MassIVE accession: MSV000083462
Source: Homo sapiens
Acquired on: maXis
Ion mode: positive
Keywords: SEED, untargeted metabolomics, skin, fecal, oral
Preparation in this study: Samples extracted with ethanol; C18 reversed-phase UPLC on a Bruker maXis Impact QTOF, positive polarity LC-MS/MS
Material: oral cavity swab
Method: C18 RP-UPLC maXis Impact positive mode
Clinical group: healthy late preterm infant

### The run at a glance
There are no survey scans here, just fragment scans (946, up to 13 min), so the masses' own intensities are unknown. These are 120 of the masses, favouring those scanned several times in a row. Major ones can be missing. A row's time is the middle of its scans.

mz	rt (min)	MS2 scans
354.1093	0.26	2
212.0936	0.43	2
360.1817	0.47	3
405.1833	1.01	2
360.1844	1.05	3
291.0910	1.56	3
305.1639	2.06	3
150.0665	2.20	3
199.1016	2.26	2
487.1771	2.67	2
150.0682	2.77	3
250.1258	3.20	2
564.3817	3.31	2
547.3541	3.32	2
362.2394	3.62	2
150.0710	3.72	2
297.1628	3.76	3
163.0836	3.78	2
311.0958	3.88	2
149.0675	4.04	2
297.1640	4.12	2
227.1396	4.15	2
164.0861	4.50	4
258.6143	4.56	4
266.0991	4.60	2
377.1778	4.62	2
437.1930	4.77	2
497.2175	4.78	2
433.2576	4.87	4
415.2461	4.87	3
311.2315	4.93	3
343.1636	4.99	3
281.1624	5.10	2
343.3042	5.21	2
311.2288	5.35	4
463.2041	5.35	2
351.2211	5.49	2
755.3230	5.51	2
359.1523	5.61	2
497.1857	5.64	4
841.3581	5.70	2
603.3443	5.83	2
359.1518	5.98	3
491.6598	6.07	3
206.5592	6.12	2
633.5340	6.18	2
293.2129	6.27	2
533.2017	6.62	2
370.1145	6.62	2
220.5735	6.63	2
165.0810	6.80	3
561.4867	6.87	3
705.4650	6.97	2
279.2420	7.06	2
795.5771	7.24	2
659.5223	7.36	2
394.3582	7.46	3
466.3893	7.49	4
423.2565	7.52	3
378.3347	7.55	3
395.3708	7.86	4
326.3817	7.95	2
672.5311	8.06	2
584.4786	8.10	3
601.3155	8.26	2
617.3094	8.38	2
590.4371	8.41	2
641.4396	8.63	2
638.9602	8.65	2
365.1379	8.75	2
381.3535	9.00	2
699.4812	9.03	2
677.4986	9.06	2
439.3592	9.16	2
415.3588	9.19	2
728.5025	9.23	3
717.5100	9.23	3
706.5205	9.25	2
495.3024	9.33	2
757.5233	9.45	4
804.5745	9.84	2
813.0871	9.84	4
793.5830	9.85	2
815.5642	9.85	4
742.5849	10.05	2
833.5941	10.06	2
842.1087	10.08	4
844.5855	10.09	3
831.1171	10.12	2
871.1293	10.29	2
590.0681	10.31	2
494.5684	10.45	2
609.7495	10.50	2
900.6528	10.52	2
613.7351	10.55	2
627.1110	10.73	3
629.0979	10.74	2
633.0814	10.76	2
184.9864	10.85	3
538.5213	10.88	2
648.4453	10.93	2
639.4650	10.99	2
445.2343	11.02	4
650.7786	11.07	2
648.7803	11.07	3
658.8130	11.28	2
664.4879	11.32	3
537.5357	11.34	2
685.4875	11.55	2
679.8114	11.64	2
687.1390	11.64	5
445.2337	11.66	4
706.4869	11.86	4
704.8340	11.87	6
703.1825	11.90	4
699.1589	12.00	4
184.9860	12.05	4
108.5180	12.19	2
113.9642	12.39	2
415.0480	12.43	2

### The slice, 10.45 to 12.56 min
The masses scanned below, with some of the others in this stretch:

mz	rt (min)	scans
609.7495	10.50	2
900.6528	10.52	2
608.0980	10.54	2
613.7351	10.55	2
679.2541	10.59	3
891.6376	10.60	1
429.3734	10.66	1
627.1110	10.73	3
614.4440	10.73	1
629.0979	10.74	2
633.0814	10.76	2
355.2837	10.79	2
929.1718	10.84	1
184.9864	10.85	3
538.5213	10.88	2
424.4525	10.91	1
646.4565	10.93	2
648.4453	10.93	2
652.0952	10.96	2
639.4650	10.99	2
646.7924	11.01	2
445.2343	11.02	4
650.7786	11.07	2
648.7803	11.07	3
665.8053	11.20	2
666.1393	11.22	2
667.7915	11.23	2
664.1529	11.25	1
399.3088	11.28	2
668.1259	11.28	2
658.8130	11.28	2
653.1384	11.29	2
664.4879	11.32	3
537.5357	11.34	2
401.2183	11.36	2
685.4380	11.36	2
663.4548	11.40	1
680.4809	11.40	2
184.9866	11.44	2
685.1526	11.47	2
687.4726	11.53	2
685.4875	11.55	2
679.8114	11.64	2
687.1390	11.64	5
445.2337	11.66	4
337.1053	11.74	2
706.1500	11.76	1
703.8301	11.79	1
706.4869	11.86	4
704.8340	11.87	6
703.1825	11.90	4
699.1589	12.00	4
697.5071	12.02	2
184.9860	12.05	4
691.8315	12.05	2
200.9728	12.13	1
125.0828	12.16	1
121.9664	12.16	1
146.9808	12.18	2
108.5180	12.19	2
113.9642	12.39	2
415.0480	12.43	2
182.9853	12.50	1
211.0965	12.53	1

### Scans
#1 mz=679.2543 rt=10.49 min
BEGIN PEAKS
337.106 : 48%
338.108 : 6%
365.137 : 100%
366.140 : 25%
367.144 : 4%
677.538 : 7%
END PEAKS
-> Tentative formulas, best first: C40H39O10+, score 0.17. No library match.

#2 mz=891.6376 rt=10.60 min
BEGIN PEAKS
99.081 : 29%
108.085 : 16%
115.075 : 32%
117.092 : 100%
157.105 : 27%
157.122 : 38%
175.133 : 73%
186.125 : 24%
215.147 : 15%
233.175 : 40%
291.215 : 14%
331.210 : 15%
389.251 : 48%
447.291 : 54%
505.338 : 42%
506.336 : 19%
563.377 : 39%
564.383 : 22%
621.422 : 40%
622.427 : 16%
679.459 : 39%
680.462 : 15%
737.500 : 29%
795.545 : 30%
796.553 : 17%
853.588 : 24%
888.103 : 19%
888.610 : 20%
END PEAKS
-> No formula scored well. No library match.

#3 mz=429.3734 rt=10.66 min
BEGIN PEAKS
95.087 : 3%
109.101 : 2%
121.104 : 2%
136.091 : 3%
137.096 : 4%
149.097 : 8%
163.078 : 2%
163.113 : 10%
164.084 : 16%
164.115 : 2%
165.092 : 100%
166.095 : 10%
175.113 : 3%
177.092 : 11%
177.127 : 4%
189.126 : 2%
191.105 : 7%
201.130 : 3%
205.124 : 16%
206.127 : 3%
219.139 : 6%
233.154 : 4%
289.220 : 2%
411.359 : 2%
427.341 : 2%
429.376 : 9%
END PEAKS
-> Likely formula C29H48O2 ([M+H]+, ion C29H49O2+). Likely class: Prenol lipids.
Assigned peaks:
- 429.376 = C29H49O2+ precursor
- 219.139 = C14H19O2+
- 205.124 = C13H17O2+
- 177.092 = C11H13O2+
- 165.092 = C10H13O2+
- 163.113 = C11H15O+
- 149.097 = C10H13O+

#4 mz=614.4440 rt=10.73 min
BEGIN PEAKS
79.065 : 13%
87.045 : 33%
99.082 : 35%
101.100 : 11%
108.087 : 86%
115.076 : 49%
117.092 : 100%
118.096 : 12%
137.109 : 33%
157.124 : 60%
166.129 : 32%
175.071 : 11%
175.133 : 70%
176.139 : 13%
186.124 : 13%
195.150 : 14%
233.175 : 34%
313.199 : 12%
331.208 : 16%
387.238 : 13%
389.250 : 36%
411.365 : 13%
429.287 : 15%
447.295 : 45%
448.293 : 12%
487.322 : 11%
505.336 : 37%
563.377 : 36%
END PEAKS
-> Neutral losses: C8H13NO5 to 411.365. Low-mass fragments fit 137.109 C8H13N2+, 87.045 C4H7O2+. No formula scored well. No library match.

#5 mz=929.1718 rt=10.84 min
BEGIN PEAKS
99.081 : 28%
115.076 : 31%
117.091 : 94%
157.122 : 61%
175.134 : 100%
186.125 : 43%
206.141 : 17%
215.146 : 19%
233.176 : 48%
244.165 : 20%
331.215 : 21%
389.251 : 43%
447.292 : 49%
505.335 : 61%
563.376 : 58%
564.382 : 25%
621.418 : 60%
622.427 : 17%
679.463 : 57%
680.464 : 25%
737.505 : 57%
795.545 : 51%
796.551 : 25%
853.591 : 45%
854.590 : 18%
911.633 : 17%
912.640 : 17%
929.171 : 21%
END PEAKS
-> No formula scored well. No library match.

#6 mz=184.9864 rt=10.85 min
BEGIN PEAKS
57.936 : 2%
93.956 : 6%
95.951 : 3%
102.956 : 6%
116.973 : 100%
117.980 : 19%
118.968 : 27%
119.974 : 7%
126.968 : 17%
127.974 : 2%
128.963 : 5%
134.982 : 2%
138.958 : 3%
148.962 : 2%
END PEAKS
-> Likely inorganic or metal-containing ion.

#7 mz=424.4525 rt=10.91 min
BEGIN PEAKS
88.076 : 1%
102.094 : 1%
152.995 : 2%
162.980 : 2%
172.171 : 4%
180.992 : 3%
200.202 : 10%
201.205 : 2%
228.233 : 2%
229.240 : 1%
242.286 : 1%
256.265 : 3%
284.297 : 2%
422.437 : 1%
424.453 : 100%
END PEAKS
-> Likely formula C28H57NO ([M+H]+, ion C28H58NO+). A better scan would help confirm this.
Assigned peaks:
- 424.453 = C28H58NO+ precursor
- 284.297 = C18H38NO+ loss of C10H20
- 256.265 = C16H34NO+ loss of C12H24
- 242.286 = C16H36N+ loss of C12H22O
- 228.233 = C14H30NO+ loss of C14H28
- 200.202 = C12H26NO+
- 172.171 = C10H22NO+
- 88.076 = C4H10NO+
Chance of each structure for C28H57NO [M+H]+:
- N-hexadecyldodecanamide, CCCCCCCCCCCCCCCCNC(=O)CCCCCCCCCCC (0.11)
- N-octadecyldecanamide, CCCCCCCCCCCCCCCCCCNC(=O)CCCCCCCCC (0.10)
- N-dodecylhexadecanamide, CCCCCCCCCCCCCCCC(=O)NCCCCCCCCCCCC (0.06)
- not listed (0.73)

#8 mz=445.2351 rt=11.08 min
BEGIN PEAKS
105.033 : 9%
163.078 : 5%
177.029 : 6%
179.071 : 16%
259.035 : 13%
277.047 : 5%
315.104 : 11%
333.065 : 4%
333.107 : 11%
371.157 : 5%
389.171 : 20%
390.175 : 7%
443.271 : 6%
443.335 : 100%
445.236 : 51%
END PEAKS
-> Best ion formula, uncertain: C20H39NaO7P+.

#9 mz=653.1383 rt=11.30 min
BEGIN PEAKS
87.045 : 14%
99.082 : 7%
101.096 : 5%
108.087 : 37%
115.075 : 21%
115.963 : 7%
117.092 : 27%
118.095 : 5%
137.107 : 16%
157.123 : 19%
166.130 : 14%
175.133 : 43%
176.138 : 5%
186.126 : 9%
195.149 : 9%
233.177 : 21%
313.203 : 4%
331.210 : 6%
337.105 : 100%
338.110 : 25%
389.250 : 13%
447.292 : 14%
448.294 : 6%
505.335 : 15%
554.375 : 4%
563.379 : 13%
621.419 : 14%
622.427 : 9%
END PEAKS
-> Low-mass fragments fit 87.045 C4H7O2+. No formula scored well. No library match.

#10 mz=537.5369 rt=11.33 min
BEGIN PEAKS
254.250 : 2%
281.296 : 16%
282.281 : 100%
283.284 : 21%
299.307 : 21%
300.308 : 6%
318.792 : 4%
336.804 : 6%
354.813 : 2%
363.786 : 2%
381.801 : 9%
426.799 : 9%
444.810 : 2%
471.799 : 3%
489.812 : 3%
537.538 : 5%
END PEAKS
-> [M+H]+ of C34H68N2O2; a weak lead is N-[2-(hexadecanoylamino)ethyl]hexadecanamide, CCCCCCCCCCCCCCCC(=O)NCCNC(=O)CCCCCCCCCCCCCCC or something close to it.
Assigned peaks:
- 537.538 = C34H69N2O2+ precursor
- 299.307 = C18H39N2O+
- 282.281 = C18H36NO+
- 281.296 = C18H37N2+

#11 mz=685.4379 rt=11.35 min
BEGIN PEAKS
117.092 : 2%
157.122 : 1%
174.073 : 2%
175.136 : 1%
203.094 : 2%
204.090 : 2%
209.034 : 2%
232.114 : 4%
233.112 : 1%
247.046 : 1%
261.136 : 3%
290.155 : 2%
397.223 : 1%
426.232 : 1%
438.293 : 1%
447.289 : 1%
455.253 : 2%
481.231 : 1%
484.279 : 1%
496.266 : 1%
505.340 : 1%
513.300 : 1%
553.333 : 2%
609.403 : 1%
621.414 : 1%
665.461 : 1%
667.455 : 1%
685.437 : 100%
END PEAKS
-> Best ion formula, uncertain: C42H63NaO4P+. This ion alone may not settle the call.

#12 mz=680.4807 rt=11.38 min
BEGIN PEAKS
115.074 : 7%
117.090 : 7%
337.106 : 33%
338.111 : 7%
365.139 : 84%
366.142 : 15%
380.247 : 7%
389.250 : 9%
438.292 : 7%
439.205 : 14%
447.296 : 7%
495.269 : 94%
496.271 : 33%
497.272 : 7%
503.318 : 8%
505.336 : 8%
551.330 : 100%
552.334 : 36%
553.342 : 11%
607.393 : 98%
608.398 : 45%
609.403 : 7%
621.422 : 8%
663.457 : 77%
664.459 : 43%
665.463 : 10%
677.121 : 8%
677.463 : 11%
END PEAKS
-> Best ion formula, uncertain: C42H67NO4P+. A better scan would help confirm this.
Assigned peaks:
- 664.459 = C41H63NO4P+ loss of CH4
- 663.457 = C42H64O4P+ loss of NH3
- 607.393 = C38H56O4P+ loss of C4H11N
- 553.342 = C34H50O4P+ loss of C8H17N
- 551.330 = C34H48O4P+ loss of C8H19N
- 495.269 = C30H40O4P+ loss of C12H27N
- 439.205 = C26H32O4P+

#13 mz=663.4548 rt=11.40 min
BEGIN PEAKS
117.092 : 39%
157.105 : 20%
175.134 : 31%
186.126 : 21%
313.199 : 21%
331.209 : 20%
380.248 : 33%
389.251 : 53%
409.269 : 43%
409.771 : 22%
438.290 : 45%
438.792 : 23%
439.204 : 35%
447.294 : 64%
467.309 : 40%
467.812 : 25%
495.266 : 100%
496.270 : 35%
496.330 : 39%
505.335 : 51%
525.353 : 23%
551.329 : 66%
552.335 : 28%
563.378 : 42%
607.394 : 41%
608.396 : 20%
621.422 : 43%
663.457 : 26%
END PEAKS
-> [M+H]+ of C42H63O4P; a weak lead is Tris(2,4-di-tert-butylphenyl)phosphate, CC(C)(C)c1ccc(OP(=O)(Oc2ccc(C(C)(C)C)cc2C(C)(C)C)Oc2ccc(C(C)(C)C)cc2C(C)(C)C)c(C(C)(C)C)c1 or something close to it.
Assigned peaks:
- 663.457 = C42H64O4P+ precursor
- 607.394 = C38H56O4P+ loss of C4H8
- 551.329 = C34H48O4P+ loss of C8H16
- 525.353 = C33H50O3P+ loss of C9H14O
- 495.266 = C30H40O4P+ loss of C12H24
- 439.204 = C26H32O4P+
- 331.209 = C24H27O+
- 313.199 = C24H25+
Chance of each structure for C42H63O4P [M+H]+:
- Tris(2,4-di-tert-butylphenyl)phosphate, CC(C)(C)c1ccc(OP(=O)(Oc2ccc(C(C)(C)C)cc2C(C)(C)C)Oc2ccc(C(C)(C)C)cc2C(C)(C)C)c(C(C)(C)C)c1 (0.45)
- tris(2,6-ditert-butylphenyl) phosphate, CC(C)(C)c1cccc(C(C)(C)C)c1OP(=O)(Oc1c(C(C)(C)C)cccc1C(C)(C)C)Oc1c(C(C)(C)C)cccc1C(C)(C)C (0.04)
- not listed (0.51)

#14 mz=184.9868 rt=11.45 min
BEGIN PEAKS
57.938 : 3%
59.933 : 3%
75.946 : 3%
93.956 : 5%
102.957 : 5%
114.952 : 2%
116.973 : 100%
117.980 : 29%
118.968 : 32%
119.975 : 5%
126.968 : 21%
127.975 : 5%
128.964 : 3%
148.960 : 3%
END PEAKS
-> Likely inorganic or metal-containing ion.

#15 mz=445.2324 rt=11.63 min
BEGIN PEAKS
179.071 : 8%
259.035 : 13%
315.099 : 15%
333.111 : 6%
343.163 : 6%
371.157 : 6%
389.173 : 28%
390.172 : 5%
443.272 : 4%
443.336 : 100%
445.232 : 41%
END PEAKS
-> Best ion formula, uncertain: C20H39NaO7P+.

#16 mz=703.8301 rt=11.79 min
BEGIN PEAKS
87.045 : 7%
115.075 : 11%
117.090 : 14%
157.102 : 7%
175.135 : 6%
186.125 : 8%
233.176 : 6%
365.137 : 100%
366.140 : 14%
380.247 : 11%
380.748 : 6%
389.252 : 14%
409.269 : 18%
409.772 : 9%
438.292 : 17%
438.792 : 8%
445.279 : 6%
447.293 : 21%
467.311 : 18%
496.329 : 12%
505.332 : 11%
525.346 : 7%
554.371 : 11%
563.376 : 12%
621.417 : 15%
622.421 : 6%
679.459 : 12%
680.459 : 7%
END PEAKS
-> Low-mass fragments fit 87.045 C4H7O2+. No formula scored well. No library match.

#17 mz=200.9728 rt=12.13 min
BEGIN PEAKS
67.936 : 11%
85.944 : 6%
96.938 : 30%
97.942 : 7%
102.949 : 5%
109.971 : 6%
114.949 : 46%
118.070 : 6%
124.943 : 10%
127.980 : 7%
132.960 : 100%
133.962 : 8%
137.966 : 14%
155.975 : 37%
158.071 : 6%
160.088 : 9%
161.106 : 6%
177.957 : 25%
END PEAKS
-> Likely inorganic or metal-containing ion.

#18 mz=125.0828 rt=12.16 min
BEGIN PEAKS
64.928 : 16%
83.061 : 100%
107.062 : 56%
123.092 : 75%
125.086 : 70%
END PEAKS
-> Best ion formula, uncertain: C5H9N4+.

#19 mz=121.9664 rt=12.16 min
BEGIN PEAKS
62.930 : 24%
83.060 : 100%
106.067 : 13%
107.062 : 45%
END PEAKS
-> Likely inorganic or metal-containing ion. A better scan would help confirm this.

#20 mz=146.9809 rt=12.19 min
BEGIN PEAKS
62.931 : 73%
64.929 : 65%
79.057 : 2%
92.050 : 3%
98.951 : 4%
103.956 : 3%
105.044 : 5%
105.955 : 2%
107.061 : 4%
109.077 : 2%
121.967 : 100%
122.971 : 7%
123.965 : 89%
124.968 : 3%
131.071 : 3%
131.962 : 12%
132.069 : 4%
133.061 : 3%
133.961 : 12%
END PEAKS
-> Likely inorganic or metal-containing ion.

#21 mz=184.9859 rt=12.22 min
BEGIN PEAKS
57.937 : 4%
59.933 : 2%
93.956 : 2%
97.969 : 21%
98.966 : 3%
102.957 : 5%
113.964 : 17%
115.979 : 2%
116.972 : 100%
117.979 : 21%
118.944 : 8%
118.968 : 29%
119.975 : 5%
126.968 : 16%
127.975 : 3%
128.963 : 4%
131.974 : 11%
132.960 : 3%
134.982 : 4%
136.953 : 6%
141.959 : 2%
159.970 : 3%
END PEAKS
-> Likely inorganic or metal-containing ion.

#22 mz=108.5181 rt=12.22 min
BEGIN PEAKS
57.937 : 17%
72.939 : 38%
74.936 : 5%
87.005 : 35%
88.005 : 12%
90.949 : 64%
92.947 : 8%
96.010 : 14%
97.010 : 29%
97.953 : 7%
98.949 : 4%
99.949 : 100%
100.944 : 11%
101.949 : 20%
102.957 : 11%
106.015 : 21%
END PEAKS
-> Likely inorganic or metal-containing ion. A better scan would help confirm this.

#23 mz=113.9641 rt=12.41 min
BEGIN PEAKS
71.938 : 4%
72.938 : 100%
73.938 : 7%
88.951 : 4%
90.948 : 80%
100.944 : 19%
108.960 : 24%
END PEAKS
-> Likely inorganic or metal-containing ion.

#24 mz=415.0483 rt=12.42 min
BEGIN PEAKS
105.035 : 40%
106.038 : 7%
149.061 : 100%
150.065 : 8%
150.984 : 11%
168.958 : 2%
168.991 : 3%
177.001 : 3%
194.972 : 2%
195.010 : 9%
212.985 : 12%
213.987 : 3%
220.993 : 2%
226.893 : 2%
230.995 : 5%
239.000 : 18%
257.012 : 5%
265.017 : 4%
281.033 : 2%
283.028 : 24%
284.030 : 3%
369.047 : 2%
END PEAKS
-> Tentative formulas, best first: C18H16NaO8S+, score 0.11. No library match.

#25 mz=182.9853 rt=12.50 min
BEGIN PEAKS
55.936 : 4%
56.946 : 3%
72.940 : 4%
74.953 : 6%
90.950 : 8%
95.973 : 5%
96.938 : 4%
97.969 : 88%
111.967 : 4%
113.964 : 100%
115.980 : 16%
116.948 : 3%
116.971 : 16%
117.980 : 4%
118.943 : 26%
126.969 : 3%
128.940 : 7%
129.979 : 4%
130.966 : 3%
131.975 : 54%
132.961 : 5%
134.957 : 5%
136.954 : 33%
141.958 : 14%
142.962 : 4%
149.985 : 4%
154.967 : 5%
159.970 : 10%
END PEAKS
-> Likely inorganic or metal-containing ion.

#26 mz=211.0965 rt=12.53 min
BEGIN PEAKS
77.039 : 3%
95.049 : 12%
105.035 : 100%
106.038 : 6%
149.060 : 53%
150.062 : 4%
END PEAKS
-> Likely 2-(2-Hydroxyethoxy)ethyl benzoate, O=C(OCCOCCO)c1ccccc1 (C11H14O4, [M+H]+). Likely class: Benzene and substituted derivatives.
Assigned peaks:
- 149.060 = C9H9O2+ (*CCOC(=O)c1ccccc1)
- 105.035 = C7H5O+ benzoyl
- 95.049 = C6H7O+ loss of C5H8O3
Chance of each structure for C11H14O4 [M+H]+:
- 2-(2-Hydroxyethoxy)ethyl benzoate, O=C(OCCOCCO)c1ccccc1 (0.75)
- not listed (0.25)

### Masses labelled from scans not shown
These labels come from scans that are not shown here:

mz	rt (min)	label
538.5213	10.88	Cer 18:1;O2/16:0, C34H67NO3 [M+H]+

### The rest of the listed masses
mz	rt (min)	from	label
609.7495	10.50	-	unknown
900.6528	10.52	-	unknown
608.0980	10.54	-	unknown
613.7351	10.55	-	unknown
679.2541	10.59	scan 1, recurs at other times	unknown (perhaps background, or a peak's tail)
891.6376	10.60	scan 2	unknown
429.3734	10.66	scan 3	probably C29H48O2 [M+H]+
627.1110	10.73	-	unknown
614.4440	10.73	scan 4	unknown
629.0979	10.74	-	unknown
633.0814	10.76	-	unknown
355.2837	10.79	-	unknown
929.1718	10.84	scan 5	unknown
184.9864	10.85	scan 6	probably an inorganic or metal-containing ion
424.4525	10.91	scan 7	probably C28H57NO [M+H]+
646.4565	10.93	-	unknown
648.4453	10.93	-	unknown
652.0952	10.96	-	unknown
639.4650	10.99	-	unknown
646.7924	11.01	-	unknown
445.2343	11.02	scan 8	tentatively C20H39NaO7P+
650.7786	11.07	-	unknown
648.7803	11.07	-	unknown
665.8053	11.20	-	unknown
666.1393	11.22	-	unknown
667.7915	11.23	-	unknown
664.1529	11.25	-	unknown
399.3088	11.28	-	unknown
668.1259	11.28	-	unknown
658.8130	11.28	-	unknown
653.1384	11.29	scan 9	unknown
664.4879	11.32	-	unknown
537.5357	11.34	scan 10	tentatively N-[2-(hexadecanoylamino)ethyl]hexadecanamide or an isomer, C34H68N2O2 [M+H]+, usually a lab contaminant
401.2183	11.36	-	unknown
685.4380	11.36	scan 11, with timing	probably [M+Na]+ of the molecule that gives 663.4548 (tentatively Tris(2,4-di-tert-butylphenyl)phosphate or an isomer), usually a lab contaminant
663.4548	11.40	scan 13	tentatively Tris(2,4-di-tert-butylphenyl)phosphate or an isomer, C42H63O4P [M+H]+, usually a lab contaminant
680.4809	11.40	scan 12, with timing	probably [M+NH4]+ of the molecule that gives 663.4548 (tentatively Tris(2,4-di-tert-butylphenyl)phosphate or an isomer), usually a lab contaminant
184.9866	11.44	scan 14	probably an inorganic or metal-containing ion
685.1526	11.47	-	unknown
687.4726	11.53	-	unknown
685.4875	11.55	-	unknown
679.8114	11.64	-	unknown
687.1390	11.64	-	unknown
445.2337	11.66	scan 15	tentatively C20H39NaO7P+
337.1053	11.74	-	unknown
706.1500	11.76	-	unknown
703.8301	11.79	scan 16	unknown
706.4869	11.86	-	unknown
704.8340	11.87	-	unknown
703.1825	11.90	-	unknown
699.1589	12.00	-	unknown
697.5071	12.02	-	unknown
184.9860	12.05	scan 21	probably an inorganic or metal-containing ion
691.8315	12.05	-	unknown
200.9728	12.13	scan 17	probably an inorganic or metal-containing ion
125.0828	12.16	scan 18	tentatively C5H9N4+
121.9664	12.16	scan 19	probably an inorganic or metal-containing ion
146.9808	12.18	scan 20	probably an inorganic or metal-containing ion
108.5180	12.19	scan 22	probably an inorganic or metal-containing ion
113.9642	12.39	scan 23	probably an inorganic or metal-containing ion
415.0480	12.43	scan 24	unknown
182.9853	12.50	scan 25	probably an inorganic or metal-containing ion
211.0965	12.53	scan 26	likely 2-(2-Hydroxyethoxy)ethyl benzoate, C11H14O4 [M+H]+, usually a lab contaminant

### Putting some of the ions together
- At 11.40 min, 3 masses probably come from one molecule, tentatively Tris(2,4-di-tert-butylphenyl)phosphate or an isomer (C42H63O4P), usually a lab contaminant: 663.4548 [M+H]+, 685.4380 [M+Na]+ and 680.4809 [M+NH4]+.